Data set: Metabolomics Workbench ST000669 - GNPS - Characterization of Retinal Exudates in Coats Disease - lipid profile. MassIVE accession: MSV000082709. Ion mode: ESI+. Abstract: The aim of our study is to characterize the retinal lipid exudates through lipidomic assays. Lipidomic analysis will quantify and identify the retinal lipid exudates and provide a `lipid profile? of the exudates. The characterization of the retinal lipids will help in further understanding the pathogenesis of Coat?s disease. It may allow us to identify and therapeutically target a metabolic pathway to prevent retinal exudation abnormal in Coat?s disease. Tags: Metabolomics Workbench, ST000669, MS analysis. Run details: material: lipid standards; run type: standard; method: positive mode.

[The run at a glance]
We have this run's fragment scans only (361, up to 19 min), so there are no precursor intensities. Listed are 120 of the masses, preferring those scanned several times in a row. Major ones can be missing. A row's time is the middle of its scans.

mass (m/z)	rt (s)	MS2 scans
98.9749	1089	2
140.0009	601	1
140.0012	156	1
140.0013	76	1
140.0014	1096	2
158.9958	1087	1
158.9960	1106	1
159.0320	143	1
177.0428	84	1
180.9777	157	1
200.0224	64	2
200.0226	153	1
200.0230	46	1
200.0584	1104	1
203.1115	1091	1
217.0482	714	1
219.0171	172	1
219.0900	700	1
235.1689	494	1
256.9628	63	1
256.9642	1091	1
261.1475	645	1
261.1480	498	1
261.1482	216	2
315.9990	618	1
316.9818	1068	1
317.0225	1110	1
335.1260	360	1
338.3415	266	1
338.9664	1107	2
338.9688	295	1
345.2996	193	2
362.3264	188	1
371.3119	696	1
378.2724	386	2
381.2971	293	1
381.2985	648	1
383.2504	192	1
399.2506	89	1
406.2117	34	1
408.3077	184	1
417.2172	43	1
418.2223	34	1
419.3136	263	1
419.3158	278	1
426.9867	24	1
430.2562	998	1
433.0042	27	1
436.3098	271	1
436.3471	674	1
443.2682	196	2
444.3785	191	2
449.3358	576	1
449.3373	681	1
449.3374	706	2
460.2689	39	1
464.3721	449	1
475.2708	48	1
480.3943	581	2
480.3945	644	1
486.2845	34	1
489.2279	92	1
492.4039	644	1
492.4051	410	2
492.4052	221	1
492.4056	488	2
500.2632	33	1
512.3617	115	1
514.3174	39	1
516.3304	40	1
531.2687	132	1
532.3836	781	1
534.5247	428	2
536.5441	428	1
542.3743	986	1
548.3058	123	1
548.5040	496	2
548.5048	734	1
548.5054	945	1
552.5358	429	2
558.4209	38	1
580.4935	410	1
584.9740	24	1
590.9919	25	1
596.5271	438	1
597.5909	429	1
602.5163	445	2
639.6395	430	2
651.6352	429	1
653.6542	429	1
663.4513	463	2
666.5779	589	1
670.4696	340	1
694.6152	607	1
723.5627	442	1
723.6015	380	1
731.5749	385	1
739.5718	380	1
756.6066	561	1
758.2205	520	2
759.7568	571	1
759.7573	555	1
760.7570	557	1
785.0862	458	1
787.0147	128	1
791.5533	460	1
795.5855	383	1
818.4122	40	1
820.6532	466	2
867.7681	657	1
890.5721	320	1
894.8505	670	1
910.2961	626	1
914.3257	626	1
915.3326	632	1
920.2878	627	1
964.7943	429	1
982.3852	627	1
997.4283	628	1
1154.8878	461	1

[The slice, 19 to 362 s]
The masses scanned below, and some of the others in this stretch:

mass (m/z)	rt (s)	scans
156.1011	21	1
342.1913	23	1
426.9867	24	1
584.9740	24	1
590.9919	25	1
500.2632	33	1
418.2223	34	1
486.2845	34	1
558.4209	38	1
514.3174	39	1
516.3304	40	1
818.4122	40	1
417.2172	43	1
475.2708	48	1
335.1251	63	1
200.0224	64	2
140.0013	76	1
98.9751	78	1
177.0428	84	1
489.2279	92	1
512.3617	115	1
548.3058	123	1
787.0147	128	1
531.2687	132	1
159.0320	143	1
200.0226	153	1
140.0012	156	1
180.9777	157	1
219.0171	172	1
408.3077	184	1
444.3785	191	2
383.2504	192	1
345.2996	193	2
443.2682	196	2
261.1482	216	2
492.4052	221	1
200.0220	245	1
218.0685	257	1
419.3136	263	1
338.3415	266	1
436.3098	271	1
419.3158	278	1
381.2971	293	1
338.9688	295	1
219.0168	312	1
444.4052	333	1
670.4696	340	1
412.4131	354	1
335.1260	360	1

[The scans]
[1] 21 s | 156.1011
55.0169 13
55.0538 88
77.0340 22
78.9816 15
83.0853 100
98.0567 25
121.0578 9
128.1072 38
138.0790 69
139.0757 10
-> Ion C8H14NO2+, likely [M+H]+ of C8H13NO2; structure open.
Peaks:
- 55.0169: C3H3O+
- 55.0538: C4H7+
- 83.0853: C6H11+
- 128.1072: C7H14NO+
- 139.0757: C8H11O2+
Candidates for C8H13NO2 [M+H]+, with the chance of each:
- Bemegride, CCC1(C)CC(=O)NC(=O)C1: 18%
- other: 82%

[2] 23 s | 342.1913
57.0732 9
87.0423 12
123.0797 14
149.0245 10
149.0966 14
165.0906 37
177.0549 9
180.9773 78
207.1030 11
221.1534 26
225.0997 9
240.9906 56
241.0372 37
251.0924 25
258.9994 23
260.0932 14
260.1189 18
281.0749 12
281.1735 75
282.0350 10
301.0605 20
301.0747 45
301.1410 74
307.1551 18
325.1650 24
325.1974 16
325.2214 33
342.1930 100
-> Mass differences fit NH3 to 325.1650, H2O + NH3 to 307.1551. By mass alone: 149.0966 C10H13O+.

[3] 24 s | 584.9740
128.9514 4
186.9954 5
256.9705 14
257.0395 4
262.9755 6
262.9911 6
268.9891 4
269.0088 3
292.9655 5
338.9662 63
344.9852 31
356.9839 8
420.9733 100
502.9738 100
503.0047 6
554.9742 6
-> Likely inorganic or metal-containing ion.

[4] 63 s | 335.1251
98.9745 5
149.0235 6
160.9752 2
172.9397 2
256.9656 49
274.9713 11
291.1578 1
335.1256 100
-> Best ion formula, uncertain: C19H20NaO4+.

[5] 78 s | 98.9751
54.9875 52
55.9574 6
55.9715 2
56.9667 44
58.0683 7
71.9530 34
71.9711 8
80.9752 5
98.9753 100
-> Likely inorganic or metal-containing ion.

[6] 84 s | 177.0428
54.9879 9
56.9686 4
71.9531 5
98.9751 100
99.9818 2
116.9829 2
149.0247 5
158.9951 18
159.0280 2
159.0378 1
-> Likely metal adduct ion.

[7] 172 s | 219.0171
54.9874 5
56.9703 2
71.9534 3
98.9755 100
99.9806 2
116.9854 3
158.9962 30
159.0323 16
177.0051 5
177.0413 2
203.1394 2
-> Likely metal adduct ion.

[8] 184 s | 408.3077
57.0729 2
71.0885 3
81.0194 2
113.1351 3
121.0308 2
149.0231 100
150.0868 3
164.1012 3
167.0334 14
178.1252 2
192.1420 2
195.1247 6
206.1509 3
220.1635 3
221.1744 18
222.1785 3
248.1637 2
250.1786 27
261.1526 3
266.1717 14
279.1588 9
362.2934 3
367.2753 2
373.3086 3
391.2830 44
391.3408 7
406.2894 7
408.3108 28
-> Ion formula C24H42NO4+; adduct and structure open. Likely class: Benzene and substituted derivatives.
Peaks:
- 149.0231: C8H5O3+
- 167.0334: C8H7O4+
- 221.1744: C11H25O4+
- 250.1786: C15H24NO2+
- 279.1588: C16H23O4+
- 391.2830: C24H39O4+
- 408.3108: C24H42NO4+ precursor

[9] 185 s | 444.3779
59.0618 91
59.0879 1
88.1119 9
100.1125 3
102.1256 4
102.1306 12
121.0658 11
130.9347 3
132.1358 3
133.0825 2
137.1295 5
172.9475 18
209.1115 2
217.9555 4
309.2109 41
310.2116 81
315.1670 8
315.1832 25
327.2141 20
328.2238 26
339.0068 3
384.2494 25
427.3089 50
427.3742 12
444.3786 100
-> By mass alone: 121.0658 C8H9O+, 88.1119 C5H14N+.

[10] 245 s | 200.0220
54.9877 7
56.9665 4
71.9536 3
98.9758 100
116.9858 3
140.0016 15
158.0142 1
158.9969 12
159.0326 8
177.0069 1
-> Reads as calcium adduct ion (CaC6H10NO4+).

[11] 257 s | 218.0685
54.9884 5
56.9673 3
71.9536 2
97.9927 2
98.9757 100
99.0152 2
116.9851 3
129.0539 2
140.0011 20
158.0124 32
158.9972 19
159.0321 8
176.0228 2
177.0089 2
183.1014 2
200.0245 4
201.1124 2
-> Reads as calcium adduct ion (CaC5H17NO4Na+).

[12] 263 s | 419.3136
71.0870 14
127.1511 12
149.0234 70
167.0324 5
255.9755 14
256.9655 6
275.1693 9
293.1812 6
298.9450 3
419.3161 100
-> Ion C26H43O4+, likely [M+H]+ of C26H42O4; structure open. A better scan would help confirm this.
Peaks:
- 149.0234: C8H5O3+
- 419.3161: C26H43O4+ precursor

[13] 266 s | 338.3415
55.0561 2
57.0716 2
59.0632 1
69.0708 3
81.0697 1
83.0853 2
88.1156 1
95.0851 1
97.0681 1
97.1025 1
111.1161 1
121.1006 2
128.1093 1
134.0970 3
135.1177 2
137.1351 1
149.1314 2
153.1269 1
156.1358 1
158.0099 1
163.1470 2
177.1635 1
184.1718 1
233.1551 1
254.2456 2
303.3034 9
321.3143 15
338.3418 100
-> Ion formula C22H44NO+; adduct and structure open.
Peaks:
- 69.0708: C5H9+
- 81.0697: C6H9+
- 83.0853: C6H11+
- 95.0851: C7H11+
- 111.1161: C8H15+
- 121.1006: C9H13+
- 135.1177: C10H15+
- 153.1269: C10H17O+
- 177.1635: C13H21+
- 303.3034: C22H39+
- 321.3143: C22H41O+
- 338.3418: C22H44NO+ precursor

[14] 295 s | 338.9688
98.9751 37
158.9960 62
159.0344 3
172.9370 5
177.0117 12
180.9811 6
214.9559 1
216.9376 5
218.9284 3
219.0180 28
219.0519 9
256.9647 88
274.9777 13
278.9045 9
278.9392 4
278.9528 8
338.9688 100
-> Likely inorganic or metal-containing ion.

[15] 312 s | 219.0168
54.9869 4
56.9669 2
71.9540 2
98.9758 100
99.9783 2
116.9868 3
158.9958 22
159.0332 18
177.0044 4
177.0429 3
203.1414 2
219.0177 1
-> Likely metal adduct ion.

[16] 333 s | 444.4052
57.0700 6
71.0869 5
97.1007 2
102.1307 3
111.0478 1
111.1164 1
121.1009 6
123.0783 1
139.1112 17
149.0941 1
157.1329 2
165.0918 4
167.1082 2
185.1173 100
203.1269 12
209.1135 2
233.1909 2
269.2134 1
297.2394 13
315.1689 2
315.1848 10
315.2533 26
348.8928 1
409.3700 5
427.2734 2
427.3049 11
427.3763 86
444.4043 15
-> Ion formula C26H54NO4+; adduct and structure open. Likely class: Fatty Acyls.
Peaks:
- 57.0700: C4H9+
- 121.1009: C9H13+
- 139.1112: C9H15O+
- 185.1173: C10H17O3+
- 203.1269: C10H19O4+
- 315.2533: C18H35O4+
- 409.3700: C26H49O3+
- 427.3763: C26H51O4+
- 444.4043: C26H54NO4+ precursor

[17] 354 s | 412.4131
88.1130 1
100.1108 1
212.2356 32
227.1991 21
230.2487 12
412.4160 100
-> Ion C26H54NO2+, likely [M+H]+ of C26H53NO2; structure open. Likely class: Fatty Acyls.
Peaks:
- 227.1991: C14H27O2+
- 230.2487: C14H32NO+
- 412.4160: C26H54NO2+ precursor
Candidates for C26H53NO2 [M+H]+, with the chance of each:
- CCCCCCCCCCCCNCCOC(=O)CCCCCCCCCCC (in silico): 14%
- other: 86%

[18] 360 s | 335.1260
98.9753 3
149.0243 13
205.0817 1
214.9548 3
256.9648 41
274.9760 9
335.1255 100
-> Best ion formula, uncertain: C19H20NaO4+.

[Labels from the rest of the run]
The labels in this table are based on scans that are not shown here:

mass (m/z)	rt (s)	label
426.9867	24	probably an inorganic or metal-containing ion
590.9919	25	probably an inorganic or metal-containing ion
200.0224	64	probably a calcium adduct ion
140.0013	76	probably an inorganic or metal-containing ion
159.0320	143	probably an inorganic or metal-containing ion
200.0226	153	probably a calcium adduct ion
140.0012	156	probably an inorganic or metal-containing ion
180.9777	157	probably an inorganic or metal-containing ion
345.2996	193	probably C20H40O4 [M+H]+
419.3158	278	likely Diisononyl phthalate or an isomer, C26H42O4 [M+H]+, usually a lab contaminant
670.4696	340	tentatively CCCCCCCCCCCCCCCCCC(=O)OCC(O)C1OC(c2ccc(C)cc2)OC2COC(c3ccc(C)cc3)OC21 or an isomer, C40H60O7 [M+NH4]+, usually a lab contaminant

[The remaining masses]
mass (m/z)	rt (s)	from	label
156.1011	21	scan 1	probably C8H13NO2 [M+H]+
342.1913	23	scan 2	no label
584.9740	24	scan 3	probably an inorganic or metal-containing ion
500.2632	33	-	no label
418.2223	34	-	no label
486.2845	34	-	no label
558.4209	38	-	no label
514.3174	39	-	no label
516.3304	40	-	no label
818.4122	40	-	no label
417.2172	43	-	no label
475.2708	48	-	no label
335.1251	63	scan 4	tentatively C19H20NaO4+
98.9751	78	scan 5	probably an inorganic or metal-containing ion
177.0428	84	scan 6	probably a metal adduct ion
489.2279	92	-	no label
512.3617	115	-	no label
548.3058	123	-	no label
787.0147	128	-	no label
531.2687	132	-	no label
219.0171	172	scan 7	probably a metal adduct ion
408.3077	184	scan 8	C24H42NO4+
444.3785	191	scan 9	no label
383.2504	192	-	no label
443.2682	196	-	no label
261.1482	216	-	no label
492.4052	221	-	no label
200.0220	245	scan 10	probably a calcium adduct ion
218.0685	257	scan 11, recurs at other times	probably a calcium adduct ion (perhaps background, or a peak's tail)
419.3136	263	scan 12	probably C26H42O4 [M+H]+
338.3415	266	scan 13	C22H44NO+
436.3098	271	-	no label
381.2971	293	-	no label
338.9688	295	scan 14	probably an inorganic or metal-containing ion
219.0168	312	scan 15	probably a metal adduct ion
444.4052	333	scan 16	C26H54NO4+
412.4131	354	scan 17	probably C26H53NO2 [M+H]+
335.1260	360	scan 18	tentatively C19H20NaO4+